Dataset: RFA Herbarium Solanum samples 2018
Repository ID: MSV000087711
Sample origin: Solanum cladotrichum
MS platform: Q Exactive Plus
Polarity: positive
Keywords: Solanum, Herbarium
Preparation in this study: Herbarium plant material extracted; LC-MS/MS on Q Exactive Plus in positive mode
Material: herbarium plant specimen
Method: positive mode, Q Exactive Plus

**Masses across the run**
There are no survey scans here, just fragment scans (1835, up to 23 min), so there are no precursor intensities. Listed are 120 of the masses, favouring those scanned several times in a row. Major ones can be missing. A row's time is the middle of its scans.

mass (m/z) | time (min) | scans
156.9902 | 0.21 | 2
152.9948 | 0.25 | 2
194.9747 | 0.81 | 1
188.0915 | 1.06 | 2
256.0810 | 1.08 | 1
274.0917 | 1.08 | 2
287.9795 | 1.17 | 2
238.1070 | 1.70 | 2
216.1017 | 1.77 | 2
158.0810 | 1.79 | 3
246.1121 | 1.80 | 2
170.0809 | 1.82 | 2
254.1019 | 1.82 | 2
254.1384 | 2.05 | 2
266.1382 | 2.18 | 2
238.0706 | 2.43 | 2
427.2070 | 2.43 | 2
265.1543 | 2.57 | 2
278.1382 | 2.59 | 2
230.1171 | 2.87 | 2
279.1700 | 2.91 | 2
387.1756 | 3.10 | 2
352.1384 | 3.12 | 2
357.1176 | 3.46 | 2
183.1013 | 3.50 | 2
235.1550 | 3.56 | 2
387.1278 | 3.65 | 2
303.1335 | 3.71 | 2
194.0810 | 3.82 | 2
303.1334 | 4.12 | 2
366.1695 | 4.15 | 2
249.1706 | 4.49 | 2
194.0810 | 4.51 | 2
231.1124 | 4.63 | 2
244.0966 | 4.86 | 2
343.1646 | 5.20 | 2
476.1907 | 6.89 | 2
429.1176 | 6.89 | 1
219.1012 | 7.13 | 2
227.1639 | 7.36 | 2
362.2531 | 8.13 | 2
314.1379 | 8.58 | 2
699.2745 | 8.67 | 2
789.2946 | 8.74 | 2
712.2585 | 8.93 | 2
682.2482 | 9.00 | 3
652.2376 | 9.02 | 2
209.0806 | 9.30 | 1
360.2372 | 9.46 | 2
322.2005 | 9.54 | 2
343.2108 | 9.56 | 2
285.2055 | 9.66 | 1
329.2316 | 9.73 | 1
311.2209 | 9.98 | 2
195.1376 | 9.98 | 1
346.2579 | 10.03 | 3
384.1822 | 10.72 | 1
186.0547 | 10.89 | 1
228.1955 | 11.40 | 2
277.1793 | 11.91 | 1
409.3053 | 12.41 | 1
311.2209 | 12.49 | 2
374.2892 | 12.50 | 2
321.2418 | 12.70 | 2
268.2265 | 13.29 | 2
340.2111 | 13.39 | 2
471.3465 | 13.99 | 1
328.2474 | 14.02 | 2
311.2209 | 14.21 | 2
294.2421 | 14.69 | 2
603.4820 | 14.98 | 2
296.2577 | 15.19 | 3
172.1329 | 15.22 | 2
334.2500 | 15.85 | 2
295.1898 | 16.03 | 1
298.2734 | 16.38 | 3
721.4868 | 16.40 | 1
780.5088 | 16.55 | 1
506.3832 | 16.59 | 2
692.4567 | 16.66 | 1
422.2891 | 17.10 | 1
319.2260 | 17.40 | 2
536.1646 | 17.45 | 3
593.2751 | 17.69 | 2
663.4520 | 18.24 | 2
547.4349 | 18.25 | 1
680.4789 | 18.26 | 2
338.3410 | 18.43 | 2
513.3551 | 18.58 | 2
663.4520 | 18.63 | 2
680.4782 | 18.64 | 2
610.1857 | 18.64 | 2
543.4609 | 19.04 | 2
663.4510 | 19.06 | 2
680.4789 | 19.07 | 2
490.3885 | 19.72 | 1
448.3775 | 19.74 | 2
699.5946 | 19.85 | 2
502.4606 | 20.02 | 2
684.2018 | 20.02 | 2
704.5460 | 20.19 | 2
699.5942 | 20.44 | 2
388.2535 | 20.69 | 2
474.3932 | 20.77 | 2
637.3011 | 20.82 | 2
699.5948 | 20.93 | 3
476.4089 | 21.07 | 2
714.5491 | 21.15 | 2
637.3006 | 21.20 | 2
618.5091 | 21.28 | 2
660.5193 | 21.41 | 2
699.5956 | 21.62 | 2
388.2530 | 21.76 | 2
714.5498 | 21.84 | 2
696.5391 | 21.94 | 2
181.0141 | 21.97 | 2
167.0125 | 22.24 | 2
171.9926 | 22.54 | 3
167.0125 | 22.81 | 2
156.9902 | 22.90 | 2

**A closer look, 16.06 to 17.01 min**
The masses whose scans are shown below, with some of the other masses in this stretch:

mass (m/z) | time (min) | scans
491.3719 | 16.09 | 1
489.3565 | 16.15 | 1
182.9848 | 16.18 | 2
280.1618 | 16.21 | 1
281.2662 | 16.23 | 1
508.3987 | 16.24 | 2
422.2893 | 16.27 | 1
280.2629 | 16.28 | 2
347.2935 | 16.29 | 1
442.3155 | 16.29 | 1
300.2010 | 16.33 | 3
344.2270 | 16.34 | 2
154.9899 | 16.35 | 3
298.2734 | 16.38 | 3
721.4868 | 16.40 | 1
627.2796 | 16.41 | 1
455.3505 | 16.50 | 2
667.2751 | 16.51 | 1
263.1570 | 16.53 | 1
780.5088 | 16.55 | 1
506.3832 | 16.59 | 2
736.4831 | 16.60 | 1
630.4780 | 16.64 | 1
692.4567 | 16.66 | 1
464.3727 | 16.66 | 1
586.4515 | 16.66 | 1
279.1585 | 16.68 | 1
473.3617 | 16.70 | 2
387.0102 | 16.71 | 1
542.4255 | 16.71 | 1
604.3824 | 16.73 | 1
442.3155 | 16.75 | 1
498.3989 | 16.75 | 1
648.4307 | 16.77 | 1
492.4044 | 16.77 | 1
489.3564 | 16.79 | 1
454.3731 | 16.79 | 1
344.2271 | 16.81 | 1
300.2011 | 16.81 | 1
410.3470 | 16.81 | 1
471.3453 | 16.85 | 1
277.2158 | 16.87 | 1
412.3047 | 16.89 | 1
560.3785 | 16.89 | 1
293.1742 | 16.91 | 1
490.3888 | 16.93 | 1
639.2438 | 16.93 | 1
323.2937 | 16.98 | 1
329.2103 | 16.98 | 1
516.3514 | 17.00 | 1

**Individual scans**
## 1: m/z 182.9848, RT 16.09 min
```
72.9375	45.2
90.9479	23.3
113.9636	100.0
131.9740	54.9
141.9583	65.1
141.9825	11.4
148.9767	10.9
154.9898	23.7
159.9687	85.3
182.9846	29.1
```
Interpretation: Reads as inorganic or metal-containing ion.

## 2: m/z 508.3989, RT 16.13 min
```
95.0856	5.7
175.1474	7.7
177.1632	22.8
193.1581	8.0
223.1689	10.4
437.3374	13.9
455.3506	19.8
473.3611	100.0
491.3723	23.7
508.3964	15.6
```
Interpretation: C30H54NO5+; most likely C30H50O5 as [M+NH4]+. No structure assigned.

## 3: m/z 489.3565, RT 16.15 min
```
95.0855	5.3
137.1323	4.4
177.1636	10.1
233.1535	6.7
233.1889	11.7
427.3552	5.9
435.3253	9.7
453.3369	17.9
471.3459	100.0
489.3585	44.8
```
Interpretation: Composition C30H49O5+; not identified further.

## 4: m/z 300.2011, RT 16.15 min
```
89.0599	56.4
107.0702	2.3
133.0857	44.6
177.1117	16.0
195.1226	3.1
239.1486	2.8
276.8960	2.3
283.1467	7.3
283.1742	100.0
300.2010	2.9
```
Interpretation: C12H26O7, seen as [M+NH4]+; assigned to Hexaethylene glycol, OCCOCCOCCOCCOCCOCCO.
Candidates for C12H26O7 [M+NH4]+, with the chance of each:
- Hexaethylene glycol, OCCOCCOCCOCCOCCOCCO 0.93
- other 0.07

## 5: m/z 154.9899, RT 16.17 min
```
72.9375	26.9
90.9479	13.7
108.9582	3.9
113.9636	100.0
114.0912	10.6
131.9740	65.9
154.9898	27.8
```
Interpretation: Reads as inorganic or metal-containing ion.

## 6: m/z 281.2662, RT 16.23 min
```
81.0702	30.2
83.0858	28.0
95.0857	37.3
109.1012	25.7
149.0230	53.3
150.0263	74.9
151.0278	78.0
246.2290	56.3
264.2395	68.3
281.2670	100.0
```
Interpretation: Composition C18H34NO+; not identified further. The selected precursor is its M+1 isotope peak.

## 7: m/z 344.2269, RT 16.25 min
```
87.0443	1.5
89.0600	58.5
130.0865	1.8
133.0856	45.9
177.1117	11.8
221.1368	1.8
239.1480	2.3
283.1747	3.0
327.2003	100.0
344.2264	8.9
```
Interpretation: C14H30O8, seen as [M+NH4]+; assigned to heptaethylene glycol, OCCOCCOCCOCCOCCOCCOCCO. Class: Organooxygen compounds.
Candidates for C14H30O8 [M+NH4]+, with the chance of each:
- heptaethylene glycol, OCCOCCOCCOCCOCCOCCOCCO 0.94
- other 0.06

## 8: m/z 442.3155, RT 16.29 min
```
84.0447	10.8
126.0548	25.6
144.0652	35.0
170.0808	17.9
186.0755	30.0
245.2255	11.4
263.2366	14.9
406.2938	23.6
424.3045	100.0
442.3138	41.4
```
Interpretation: Composition C24H44NO6+; not identified further.

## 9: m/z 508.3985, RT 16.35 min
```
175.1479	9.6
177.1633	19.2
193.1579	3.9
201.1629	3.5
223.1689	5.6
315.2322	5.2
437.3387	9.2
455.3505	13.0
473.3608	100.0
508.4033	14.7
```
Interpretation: Best ion formula, uncertain: C30H54NO5+. This spectrum alone may not be enough to confirm it.

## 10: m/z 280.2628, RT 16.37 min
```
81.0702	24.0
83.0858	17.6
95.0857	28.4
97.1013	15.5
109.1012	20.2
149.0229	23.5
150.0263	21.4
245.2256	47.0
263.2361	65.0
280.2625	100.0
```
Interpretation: Tentatively the lipid FA 18:1;O amide (C18H35NO2, [M+H-H2O]+).

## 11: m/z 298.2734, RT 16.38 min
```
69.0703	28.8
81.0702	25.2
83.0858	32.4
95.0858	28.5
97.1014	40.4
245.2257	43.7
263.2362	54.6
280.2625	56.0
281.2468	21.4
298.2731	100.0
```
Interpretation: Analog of FA 18:2; mass difference +17.0265, +H3N. Ion formula C18H36NO2+. Likely change: ammonia added, most simply the ammonium adduct of the same compound. The link is tentative.

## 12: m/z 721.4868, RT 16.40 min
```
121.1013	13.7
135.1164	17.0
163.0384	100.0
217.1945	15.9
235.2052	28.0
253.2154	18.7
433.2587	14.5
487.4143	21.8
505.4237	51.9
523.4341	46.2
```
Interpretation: C41H69O10+; most likely C41H68O10 as [M+H]+. No structure assigned.

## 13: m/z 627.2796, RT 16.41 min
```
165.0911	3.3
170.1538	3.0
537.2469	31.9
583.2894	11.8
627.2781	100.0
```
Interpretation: Best ion formula, uncertain: C35H39N4O7+. A better scan would help confirm this.
Candidates for C35H38N4O7 [M+H]+, with the chance of each:
- CCC1c2cc3[nH]c4c(c3C)C(=O)C(O)(C(=O)OC)c4c3nc(cc4[nH]c(cc(n2)C1C)c(C(C)=O)c4C)C(C)C3CCC(=O)O 0.26
- other 0.74

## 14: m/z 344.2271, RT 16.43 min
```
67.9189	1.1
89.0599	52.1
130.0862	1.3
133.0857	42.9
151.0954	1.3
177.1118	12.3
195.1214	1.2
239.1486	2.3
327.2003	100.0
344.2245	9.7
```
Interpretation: C14H30O8, seen as [M+NH4]+; assigned to heptaethylene glycol, OCCOCCOCCOCCOCCOCCOCCO.
Candidates for C14H30O8 [M+NH4]+, with the chance of each:
- heptaethylene glycol, OCCOCCOCCOCCOCCOCCOCCO 0.94
- other 0.06

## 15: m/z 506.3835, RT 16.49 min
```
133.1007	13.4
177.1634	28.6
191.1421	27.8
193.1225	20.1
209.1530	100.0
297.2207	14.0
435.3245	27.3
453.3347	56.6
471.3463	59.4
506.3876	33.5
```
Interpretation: Composition C30H52NO5+; not identified further.

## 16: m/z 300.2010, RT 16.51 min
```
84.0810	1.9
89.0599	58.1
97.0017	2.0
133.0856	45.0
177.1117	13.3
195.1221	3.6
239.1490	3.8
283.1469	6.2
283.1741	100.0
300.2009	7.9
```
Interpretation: C12H26O7, seen as [M+NH4]+; assigned to Hexaethylene glycol, OCCOCCOCCOCCOCCOCCO. Class: Organooxygen compounds.
Candidates for C12H26O7 [M+NH4]+, with the chance of each:
- Hexaethylene glycol, OCCOCCOCCOCCOCCOCCO 0.93
- other 0.07

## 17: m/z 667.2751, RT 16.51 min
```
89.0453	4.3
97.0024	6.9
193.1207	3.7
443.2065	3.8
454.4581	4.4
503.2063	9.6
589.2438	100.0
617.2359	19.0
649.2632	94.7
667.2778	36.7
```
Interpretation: C37H39N4O8+; most likely C37H38N4O8 as [M+H]+. No structure assigned.

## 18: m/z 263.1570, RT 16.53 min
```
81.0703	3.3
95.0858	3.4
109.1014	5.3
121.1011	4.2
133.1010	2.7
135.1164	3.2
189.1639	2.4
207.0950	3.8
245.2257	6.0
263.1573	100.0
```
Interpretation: Best ion formula, uncertain: C15H23N2S+. This spectrum alone may not be enough to confirm it.
Candidates for C15H22N2S [M+H]+, with the chance of each:
- N,N-dibutyl-1,3-benzothiazol-2-amine, CCCCN(CCCC)c1nc2ccccc2s1 0.36
- other 0.64

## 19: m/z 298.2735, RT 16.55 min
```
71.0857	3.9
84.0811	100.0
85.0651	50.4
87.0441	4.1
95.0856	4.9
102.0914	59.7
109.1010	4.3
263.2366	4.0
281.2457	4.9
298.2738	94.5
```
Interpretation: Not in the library, but it fragments like GABA-C13:0 (CCCCCCCCCCCCC(=O)NCCCC(=O)O) offset by -1.9793 = +CH2 -O. That gives C18H35NO2 ([M+H]+). The scaffold is a hypothesis.

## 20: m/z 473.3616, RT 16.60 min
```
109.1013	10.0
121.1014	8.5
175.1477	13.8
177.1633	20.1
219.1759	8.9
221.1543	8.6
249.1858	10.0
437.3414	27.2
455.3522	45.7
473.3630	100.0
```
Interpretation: Composition C30H49O4+; not identified further.
Candidates, with the chance of each:
- Sodwanone H, CC1=C(CCC2C(C)CCC3OC(C)(C)C(=O)CCC32C)C2(C)CCC(O)C(C)(C)C2CC1=O as [M+H]+ 0.06
- sodwanone V, CC1CCC2OC(C)(C)C(O)CC=C2C1(C)CCC1(C)C(C)CCC2OC(C)(C)C3(O)CCC21O3 as [M+H-H2O]+ 0.04
- other 0.90

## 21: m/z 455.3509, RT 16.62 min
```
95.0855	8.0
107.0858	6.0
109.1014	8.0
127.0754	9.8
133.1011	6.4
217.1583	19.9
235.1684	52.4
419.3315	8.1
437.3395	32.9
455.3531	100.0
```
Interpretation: Composition C30H47O3+; not identified further.

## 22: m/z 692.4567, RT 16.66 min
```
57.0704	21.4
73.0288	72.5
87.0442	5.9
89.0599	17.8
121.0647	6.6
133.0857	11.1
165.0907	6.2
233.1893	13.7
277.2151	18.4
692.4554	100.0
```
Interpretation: C35H66NO12+; most likely C35H62O12 as [M+NH4]+. No structure assigned.
Candidates for C35H62O12 [M+NH4]+, with the chance of each:
- CC(C)(C)CC(C)(C)c1ccc(OCCOCCOCCOCCOCCOCCOCCOCCOCCOCCOC=O)cc1 (in silico) 0.15
- other 0.85

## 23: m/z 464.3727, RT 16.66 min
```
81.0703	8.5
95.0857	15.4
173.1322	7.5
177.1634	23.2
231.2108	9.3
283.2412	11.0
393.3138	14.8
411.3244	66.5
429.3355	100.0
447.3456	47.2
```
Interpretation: Composition C28H50NO4+; not identified further.

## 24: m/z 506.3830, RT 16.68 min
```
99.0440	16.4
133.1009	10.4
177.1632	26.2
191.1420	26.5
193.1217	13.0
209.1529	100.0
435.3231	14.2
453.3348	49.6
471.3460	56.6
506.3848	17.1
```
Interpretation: C30H52NO5+; most likely C30H48O5 as [M+NH4]+. No structure assigned.

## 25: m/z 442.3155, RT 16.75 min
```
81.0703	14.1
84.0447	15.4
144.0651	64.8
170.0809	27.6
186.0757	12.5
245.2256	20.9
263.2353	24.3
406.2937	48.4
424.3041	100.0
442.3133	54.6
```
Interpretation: Composition C24H44NO6+; not identified further.

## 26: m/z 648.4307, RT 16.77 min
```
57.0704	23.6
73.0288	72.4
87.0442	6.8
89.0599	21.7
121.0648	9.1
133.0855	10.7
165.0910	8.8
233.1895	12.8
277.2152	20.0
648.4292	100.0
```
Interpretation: C33H62NO11+; most likely C33H58O11 as [M+NH4]+. No structure assigned.
Candidates for C33H58O11 [M+NH4]+, with the chance of each:
- CC(C)(C)CC(C)(C)c1ccc(OCCOCCOCCOCCOCCOCCOCCOCCOCCOC=O)cc1 (in silico) 0.16
- other 0.84

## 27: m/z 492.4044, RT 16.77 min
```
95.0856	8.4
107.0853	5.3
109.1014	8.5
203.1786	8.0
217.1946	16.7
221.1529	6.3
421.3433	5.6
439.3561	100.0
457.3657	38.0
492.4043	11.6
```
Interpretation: C30H54NO4+; most likely C30H50O4 as [M+NH4]+. No structure assigned.
Candidates for C30H50O4 [M+NH4]+, with the chance of each:
- eichlerianic acid, C=C(C)C1CCC2(C)C(CCC3C(C4(C)CCC(C(C)(C)O)O4)CCC32C)C1(C)CCC(=O)O 0.10
- other 0.90

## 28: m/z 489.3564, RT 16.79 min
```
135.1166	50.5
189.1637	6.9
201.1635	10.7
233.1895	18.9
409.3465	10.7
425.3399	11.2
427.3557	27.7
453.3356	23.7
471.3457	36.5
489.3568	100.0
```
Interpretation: Composition C30H49O5+; not identified further.

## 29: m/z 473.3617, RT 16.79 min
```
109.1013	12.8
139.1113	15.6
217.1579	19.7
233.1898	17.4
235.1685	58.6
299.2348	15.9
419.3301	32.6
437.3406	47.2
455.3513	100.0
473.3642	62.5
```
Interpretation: C30H49O4+; most likely C30H48O4 as [M+H]+. No structure assigned.

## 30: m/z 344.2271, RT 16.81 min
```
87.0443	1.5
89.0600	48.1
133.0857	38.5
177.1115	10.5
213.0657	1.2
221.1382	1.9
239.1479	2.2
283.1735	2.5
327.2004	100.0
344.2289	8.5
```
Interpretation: C14H30O8, seen as [M+NH4]+; assigned to heptaethylene glycol, OCCOCCOCCOCCOCCOCCOCCO. Class: Organooxygen compounds.
Candidates for C14H30O8 [M+NH4]+, with the chance of each:
- heptaethylene glycol, OCCOCCOCCOCCOCCOCCOCCO 0.94
- other 0.06

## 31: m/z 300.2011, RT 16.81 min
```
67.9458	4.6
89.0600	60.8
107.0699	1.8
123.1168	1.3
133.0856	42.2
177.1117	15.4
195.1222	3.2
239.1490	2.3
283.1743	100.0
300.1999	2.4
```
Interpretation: C12H26O7, seen as [M+NH4]+; assigned to Hexaethylene glycol, OCCOCCOCCOCCOCCOCCO.
Candidates for C12H26O7 [M+NH4]+, with the chance of each:
- Hexaethylene glycol, OCCOCCOCCOCCOCCOCCO 0.94
- other 0.06

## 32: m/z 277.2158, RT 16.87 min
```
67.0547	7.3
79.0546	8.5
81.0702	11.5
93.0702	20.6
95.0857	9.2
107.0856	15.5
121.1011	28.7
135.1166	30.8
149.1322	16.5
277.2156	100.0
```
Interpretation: Composition C18H29O2+; not identified further.

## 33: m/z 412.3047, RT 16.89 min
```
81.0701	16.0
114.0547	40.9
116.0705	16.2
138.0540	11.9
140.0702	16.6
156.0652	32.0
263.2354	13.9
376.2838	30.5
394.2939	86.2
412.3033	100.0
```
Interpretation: Composition C23H42NO5+; not identified further.

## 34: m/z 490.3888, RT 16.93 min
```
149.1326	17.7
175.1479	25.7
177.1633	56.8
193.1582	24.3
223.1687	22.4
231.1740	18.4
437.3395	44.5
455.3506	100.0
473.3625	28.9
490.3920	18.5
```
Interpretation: Composition C30H52NO4+; not identified further.

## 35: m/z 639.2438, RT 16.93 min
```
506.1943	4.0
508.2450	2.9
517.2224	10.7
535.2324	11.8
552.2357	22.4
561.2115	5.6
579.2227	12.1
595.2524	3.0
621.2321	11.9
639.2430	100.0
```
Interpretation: C35H35N4O8+; most likely C35H34N4O8 as [M+H]+. No structure assigned.

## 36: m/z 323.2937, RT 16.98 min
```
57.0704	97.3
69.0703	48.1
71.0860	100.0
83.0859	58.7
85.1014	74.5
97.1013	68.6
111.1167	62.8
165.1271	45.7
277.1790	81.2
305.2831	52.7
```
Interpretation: Composition C21H39O2+; not identified further. Class: Fatty Acyls.

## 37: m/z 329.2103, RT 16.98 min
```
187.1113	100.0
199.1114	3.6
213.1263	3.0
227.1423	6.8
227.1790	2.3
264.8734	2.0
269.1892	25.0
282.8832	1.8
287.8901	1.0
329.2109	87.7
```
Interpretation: Composition C21H29O3+; not identified further. Class: Prenol lipids.

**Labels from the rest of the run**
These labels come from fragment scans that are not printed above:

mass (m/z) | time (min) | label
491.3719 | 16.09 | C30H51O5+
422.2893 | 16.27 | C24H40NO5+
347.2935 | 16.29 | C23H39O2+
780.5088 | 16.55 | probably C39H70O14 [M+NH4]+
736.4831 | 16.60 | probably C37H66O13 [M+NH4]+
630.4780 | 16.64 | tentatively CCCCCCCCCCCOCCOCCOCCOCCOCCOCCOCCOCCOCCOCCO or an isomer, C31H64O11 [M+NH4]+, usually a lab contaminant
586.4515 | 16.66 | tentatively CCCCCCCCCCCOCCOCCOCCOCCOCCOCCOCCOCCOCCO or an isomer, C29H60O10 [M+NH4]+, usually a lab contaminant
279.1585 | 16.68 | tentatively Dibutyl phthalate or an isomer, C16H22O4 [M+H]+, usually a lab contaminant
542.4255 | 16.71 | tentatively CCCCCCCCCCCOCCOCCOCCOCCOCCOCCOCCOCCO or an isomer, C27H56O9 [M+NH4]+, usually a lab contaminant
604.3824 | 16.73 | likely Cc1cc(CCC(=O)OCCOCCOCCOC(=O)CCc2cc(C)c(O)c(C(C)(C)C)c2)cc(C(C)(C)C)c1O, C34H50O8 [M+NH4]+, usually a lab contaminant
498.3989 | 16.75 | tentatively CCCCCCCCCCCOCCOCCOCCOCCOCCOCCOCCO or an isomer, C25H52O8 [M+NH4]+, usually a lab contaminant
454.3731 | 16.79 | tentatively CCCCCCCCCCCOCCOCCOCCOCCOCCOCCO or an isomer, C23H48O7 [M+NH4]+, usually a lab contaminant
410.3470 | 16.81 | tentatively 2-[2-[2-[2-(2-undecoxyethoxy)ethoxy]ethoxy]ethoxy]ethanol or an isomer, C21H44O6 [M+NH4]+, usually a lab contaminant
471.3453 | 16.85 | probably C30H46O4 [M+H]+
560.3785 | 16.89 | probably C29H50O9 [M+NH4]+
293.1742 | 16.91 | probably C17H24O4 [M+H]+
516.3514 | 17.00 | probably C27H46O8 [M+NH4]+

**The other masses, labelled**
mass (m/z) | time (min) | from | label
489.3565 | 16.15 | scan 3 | C30H49O5+
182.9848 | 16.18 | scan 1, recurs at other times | probably an inorganic or metal-containing ion (perhaps background, or a peak's tail)
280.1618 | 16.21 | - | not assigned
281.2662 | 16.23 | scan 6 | perhaps an isotope peak of C18H34NO+
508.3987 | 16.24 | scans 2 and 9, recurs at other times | probably C30H50O5 [M+NH4]+ (perhaps background, or a peak's tail)
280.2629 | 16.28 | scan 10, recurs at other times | tentatively FA 18:1;O amide, C18H35NO2 [M+H-H2O]+, usually a lab contaminant (perhaps background, or a peak's tail)
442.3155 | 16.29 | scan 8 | C24H44NO6+
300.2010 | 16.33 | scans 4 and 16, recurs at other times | Hexaethylene glycol, C12H26O7 [M+NH4]+, usually a lab contaminant (perhaps background, or a peak's tail)
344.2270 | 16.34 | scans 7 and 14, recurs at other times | heptaethylene glycol, C14H30O8 [M+NH4]+, usually a lab contaminant (perhaps background, or a peak's tail)
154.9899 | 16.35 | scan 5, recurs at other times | probably an inorganic or metal-containing ion (perhaps background, or a peak's tail)
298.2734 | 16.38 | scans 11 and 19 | probably C18H35NO2 [M+H]+
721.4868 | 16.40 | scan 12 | probably C41H68O10 [M+H]+
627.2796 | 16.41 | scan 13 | tentatively C35H39N4O7+
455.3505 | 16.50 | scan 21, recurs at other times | C30H47O3+ (perhaps background, or a peak's tail)
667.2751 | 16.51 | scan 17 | probably C37H38N4O8 [M+H]+
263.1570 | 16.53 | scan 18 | tentatively C15H23N2S+
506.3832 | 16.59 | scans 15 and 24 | probably C30H48O5 [M+NH4]+
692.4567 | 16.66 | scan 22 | probably C35H62O12 [M+NH4]+
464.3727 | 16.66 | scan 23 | C28H50NO4+
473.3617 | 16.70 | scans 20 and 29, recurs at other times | probably C30H48O4 [M+H]+ (perhaps background, or a peak's tail)
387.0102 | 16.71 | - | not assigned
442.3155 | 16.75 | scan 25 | C24H44NO6+
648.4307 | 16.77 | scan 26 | probably C33H58O11 [M+NH4]+
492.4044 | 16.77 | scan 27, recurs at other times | probably C30H50O4 [M+NH4]+ (perhaps background, or a peak's tail)
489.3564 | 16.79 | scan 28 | C30H49O5+
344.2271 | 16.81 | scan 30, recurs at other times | heptaethylene glycol, C14H30O8 [M+NH4]+, usually a lab contaminant (perhaps background, or a peak's tail)
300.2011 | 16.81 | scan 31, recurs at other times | Hexaethylene glycol, C12H26O7 [M+NH4]+, usually a lab contaminant (perhaps background, or a peak's tail)
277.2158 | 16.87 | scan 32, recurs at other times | C18H29O2+ (perhaps background, or a peak's tail)
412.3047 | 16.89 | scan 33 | C23H42NO5+
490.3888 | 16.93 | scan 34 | C30H52NO4+
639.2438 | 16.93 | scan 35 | probably C35H34N4O8 [M+H]+
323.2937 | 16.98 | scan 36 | C21H39O2+
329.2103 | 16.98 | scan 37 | C21H29O3+